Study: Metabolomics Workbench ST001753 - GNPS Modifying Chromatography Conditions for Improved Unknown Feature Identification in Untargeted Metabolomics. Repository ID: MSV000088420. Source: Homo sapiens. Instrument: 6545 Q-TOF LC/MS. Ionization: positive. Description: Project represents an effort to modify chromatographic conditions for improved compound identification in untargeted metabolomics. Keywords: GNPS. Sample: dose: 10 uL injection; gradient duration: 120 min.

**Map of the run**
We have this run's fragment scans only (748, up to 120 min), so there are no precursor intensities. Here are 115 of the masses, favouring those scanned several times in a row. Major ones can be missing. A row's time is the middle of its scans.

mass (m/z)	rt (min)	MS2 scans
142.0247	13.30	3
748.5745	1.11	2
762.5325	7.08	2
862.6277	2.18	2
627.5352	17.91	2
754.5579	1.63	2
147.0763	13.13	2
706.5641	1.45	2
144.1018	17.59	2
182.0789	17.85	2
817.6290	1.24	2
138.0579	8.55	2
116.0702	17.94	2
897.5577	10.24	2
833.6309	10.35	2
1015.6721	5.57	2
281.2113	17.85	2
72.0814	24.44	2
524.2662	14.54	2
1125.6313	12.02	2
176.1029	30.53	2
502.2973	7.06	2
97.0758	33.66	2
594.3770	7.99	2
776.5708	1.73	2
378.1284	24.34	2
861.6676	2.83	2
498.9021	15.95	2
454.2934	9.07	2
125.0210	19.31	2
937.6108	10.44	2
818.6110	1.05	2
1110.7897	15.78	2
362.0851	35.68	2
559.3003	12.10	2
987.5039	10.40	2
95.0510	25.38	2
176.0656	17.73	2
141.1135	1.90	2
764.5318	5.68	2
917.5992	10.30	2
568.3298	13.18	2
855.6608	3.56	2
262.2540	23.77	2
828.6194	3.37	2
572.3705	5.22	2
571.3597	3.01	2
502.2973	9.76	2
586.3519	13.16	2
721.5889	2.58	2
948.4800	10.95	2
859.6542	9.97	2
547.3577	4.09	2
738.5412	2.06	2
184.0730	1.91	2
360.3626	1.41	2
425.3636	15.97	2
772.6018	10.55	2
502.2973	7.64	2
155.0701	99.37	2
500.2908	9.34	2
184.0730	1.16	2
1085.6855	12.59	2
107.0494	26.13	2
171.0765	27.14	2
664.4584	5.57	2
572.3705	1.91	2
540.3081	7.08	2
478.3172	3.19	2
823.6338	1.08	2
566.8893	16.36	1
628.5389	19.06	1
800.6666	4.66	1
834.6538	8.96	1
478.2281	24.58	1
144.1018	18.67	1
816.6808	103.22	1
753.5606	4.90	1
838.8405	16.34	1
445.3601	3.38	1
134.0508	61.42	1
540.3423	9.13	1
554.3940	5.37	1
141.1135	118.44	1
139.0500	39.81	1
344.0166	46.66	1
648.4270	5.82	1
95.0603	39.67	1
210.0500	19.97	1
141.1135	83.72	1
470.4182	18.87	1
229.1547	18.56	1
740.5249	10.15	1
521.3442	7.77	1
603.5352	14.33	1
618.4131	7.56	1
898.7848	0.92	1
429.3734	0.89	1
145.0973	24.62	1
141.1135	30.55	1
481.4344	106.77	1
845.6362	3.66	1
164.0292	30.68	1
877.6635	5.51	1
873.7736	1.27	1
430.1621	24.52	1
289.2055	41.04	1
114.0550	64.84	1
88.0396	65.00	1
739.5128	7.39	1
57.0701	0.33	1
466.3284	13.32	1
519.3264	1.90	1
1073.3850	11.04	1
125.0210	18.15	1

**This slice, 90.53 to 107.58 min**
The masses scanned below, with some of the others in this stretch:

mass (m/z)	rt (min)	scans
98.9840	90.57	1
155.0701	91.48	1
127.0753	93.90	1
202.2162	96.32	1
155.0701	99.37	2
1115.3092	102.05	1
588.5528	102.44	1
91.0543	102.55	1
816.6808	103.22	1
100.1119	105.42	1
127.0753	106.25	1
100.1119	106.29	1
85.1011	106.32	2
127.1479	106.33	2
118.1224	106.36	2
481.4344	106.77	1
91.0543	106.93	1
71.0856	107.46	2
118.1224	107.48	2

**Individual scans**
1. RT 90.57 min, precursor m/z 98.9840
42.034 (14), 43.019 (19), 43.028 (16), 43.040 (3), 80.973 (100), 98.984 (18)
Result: Losses from the precursor: H2O to 80.973.

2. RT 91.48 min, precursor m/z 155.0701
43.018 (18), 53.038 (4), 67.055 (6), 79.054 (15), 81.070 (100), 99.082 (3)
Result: Ion formula C8H11O3+; adduct and structure open.
Assigned peaks: 43.018 C2H3O+; 67.055 C5H7+ (loss of C3H4O3); 79.054 C6H7+ (loss of C2H4O3); 81.070 C6H9+ (loss of C2H2O3)

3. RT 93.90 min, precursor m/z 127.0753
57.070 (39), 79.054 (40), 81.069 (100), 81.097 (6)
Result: Ion C7H11O2+, likely [M+H]+ of C7H10O2; structure open.
Assigned peaks: 57.070 C4H9+ (loss of C3H2O2); 79.054 C6H7+ (loss of CH4O2); 81.069 C6H9+ (loss of CH2O2)
Possible structures for C7H10O2 [M+H]+ (probability): 2-methylcyclopent-3-ene-1-carboxylic acid, CC1C=CCC1C(=O)O 9%; 2-methylcyclopent-2-ene-1-carboxylic acid, CC1=CCCC1C(=O)O 4%; (1-methylcyclopent-2-en-1-yl) formate, CC1(OC=O)C=CCC1 3%; something else 84%

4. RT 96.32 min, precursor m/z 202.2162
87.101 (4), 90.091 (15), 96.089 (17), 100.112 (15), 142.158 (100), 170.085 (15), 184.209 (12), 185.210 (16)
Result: Ion C12H28NO+, likely [M+H]+ of C12H27NO; structure open.
Assigned peaks: 90.091 C4H12NO+; 100.112 C6H14N+; 142.158 C9H20N+ (loss of C3H8O)

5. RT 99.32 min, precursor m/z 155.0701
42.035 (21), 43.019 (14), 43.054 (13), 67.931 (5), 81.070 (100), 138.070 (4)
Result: Ion C8H11O3+, likely [M+H]+ of C8H10O3; structure open.
Assigned peaks: 43.019 C2H3O+; 43.054 C3H7+; 81.070 C6H9+ (loss of C2H2O3)
Possible structures for C8H10O3 [M+H]+ (probability): 4-hydroxy-3,5,6-trimethyl-2H-pyran-2-one, Cc1oc(=O)c(C)c(O)c1C 14%; something else 86%

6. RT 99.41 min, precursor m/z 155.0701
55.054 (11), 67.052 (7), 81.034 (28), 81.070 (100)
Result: [M+H]+ of C8H10O3; best candidate, uncertain: Terrein, CCCC1CC(=O)C(=O)C1=O.
Assigned peaks: 55.054 C4H7+; 81.034 C5H5O+ (loss of C3H6O2); 81.070 C6H9+ (loss of C2H2O3)
Possible structures for C8H10O3 [M+H]+ (probability): Terrein, CCCC1CC(=O)C(=O)C1=O 57%; hexahydrophthalic anhydride, O=C1OC(=O)C2CCCCC12 5%; something else 38%

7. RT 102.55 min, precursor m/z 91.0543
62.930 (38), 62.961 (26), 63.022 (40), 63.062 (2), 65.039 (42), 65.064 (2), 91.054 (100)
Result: Tentative composition C7H7+.
Assigned peaks: 63.022 C5H3+ (loss of C2H4); 65.039 C5H5+ (loss of C2H2); 91.054 C7H7+ (precursor)

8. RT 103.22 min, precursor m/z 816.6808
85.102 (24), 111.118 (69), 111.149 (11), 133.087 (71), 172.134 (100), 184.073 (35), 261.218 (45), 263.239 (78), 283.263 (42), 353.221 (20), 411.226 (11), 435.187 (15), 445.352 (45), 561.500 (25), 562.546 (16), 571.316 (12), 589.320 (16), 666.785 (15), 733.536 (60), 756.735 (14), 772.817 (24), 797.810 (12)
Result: Low-mass fragments fit 111.118 C8H15+, 85.102 C6H13+.

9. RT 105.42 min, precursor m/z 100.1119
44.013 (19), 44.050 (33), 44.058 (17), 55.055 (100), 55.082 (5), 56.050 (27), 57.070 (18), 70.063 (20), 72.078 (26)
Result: Ion C6H14N+, likely [M+H]+ of C6H13N; structure open.
Assigned peaks: 44.050 C2H6N+ (loss of C4H8); 55.055 C4H7+ (loss of C2H7N); 56.050 C3H6N+ (loss of C3H8); 57.070 C4H9+ (loss of C2H5N)
Possible structures for C6H13N [M+H]+ (probability): Cyclohexylamine, NC1CCCCC1 4%; 4-Methylpiperidine, CC1CCNCC1 4%; Hexamethyleneimine, C1CCCNCC1 4%; something else 88%

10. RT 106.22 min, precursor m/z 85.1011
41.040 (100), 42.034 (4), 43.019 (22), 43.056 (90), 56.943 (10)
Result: Ion formula C6H13+; adduct and structure open.
Assigned peaks: 41.040 C3H5+ (loss of C3H8); 43.056 C3H7+ (loss of C3H6)

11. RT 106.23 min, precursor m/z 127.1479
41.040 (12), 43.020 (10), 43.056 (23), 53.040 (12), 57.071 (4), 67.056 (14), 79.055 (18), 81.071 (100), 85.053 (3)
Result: Ion formula C9H19+; adduct and structure open. Much of the strong signal is not assigned to this ion.

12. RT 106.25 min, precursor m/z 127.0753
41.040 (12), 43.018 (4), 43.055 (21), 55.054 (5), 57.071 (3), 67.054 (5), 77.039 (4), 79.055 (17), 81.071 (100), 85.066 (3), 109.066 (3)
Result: Ion formula C7H11O2+; adduct and structure open.
Assigned peaks: 41.040 C3H5+ (loss of C4H6O2); 43.018 C2H3O+ (loss of C5H8O); 43.055 C3H7+ (loss of C4H4O2); 55.054 C4H7+ (loss of C3H4O2); 67.054 C5H7+ (loss of C2H4O2); 79.055 C6H7+ (loss of CH4O2); 81.071 C6H9+ (loss of CH2O2)

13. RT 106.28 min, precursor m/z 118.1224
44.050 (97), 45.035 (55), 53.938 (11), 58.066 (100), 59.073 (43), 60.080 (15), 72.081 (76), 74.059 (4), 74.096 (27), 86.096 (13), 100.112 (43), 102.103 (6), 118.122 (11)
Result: Tentative: N,N-Diethylethanolamine (C6H15NO, [M+H]+), CCN(CC)CCO, or a close isomer.
Assigned peaks: 44.050 C2H6N+ (loss of C4H10O); 45.035 C2H5O+ (loss of C4H11N); 58.066 C3H8N+ (loss of C3H8O); 72.081 C4H10N+ (loss of C2H6O); 74.096 C4H12N+ (loss of C2H4O); 100.112 C6H14N+ (loss of H2O); 118.122 C6H16NO+ (precursor)

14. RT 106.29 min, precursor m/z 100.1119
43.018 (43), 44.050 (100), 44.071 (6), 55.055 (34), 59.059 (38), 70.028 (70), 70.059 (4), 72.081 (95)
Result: Ion C6H14N+, likely [M+H]+ of C6H13N; structure open.
Assigned peaks: 44.050 C2H6N+ (loss of C4H8); 55.055 C4H7+ (loss of C2H7N); 72.081 C4H10N+ (loss of C2H4)
Possible structures (probability): 2-ethyl-2,3-dimethylaziridine, CCC1(C)NC1C as [M+H]+ 16%; 1-ethyl-2,3-dimethylaziridine, CCN1C(C)C1C as [M+H]+ 6%; N-ethylpyrrolidine, CCN1CCCC1 as [M+H]+ 4%; ethenyl-ethyl-dimethylazanium, C=C[N+](C)(C)CC as [M]+ 3%; something else 71%

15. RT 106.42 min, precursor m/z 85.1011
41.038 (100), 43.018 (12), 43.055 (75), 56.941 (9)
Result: Ion formula C6H13+; adduct and structure open.
Assigned peaks: 41.038 C3H5+ (loss of C3H8); 43.055 C3H7+ (loss of C3H6)

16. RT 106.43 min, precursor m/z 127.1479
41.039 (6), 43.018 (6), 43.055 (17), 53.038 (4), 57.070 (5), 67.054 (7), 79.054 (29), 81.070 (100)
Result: Ion formula C9H19+; adduct and structure open. Much of the strong signal is not assigned to this ion.

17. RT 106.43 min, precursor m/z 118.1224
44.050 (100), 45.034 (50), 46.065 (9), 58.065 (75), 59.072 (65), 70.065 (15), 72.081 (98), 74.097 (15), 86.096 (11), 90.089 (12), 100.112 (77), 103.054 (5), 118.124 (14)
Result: Level 2: N,N-Diethylethanolamine | C6H15NO | [M+H]+ | CCN(CC)CCO.
Assigned peaks: 44.050 C2H6N+ (loss of C4H10O); 45.034 C2H5O+ (loss of C4H11N); 46.065 C2H8N+ (loss of C4H8O); 58.065 C3H8N+ (loss of C3H8O); 70.065 C4H8N+; 72.081 C4H10N+ (loss of C2H6O); 74.097 C4H12N+ (loss of C2H4O); 100.112 C6H14N+ (loss of H2O); 118.124 C6H16NO+ (precursor)

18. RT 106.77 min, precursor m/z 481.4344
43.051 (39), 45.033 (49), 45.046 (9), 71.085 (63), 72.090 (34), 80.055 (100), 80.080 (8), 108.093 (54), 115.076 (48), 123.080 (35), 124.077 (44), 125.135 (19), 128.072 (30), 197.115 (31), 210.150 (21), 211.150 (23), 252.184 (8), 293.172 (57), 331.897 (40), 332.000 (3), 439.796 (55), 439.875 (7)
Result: Low-mass fragments fit 71.085 C5H11+, 45.033 C2H5O+.

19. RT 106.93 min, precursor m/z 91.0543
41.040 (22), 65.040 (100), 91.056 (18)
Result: Ion formula C7H7+; adduct and structure open.
Assigned peaks: 41.040 C3H5+ (loss of C4H2); 65.040 C5H5+ (loss of C2H2)

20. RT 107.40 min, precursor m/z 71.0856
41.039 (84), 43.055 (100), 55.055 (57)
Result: Ion formula C5H11+; adduct and structure open. This scan alone may not settle the call.
Assigned peaks: 41.039 C3H5+ (loss of C2H6); 43.055 C3H7+ (loss of C2H4); 55.055 C4H7+ (loss of CH4)

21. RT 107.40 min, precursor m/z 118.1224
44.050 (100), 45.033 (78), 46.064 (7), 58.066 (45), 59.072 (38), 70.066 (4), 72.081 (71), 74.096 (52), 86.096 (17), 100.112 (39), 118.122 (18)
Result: [M+H]+ of N,N-Diethylethanolamine (C6H15NO); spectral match. CCN(CC)CCO.
Assigned peaks: 44.050 C2H6N+ (loss of C4H10O); 45.033 C2H5O+ (loss of C4H11N); 46.064 C2H8N+ (loss of C4H8O); 58.066 C3H8N+ (loss of C3H8O); 70.066 C4H8N+; 72.081 C4H10N+ (loss of C2H6O); 74.096 C4H12N+ (loss of C2H4O); 100.112 C6H14N+ (loss of H2O); 118.122 C6H16NO+ (precursor)

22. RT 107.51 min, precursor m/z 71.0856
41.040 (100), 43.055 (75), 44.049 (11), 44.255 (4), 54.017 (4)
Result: Ion formula C5H11+; adduct and structure open.
Assigned peaks: 41.040 C3H5+ (loss of C2H6); 43.055 C3H7+ (loss of C2H4)

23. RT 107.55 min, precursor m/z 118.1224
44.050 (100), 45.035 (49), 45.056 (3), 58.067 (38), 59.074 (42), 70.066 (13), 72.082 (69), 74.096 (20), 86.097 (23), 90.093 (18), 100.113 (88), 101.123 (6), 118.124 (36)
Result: C6H15NO, seen as [M+H]+. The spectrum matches N,N-Diethylethanolamine, CCN(CC)CCO (MSI level 2).
Assigned peaks: 44.050 C2H6N+ (loss of C4H10O); 58.067 C3H8N+ (loss of C3H8O); 70.066 C4H8N+; 72.082 C4H10N+ (loss of C2H6O); 74.096 C4H12N+ (loss of C2H4O); 100.113 C6H14N+ (loss of H2O); 118.124 C6H16NO+ (precursor)

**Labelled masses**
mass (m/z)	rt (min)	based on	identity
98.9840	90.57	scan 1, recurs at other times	unknown (perhaps background, or a peak's tail)
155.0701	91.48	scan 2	C8H11O3+
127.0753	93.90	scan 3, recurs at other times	probably C7H10O2 [M+H]+ (perhaps background, or a peak's tail)
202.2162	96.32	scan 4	probably C12H27NO [M+H]+
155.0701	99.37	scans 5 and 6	tentatively Terrein, C8H10O3 [M+H]+
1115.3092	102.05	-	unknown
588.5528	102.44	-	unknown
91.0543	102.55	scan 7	tentatively C7H7+
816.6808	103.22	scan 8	unknown
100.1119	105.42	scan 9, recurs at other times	probably C6H13N [M+H]+ (perhaps background, or a peak's tail)
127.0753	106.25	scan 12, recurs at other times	C7H11O2+ (perhaps background, or a peak's tail)
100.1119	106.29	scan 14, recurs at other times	probably C6H13N [M+H]+ (perhaps background, or a peak's tail)
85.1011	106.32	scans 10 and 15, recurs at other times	C6H13+ (perhaps background, or a peak's tail)
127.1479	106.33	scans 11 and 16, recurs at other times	probably C9H19+ (the spectrum may be mixed) (perhaps background, or a peak's tail)
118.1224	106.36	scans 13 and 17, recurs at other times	putatively N,N-Diethylethanolamine, C6H15NO [M+H]+, usually a lab contaminant (perhaps background, or a peak's tail)
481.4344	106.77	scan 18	unknown
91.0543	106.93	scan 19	C7H7+
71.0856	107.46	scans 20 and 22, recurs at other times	probably C5H11+ (perhaps background, or a peak's tail)
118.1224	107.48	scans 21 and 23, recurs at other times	putatively N,N-Diethylethanolamine, C6H15NO [M+H]+, usually a lab contaminant (perhaps background, or a peak's tail)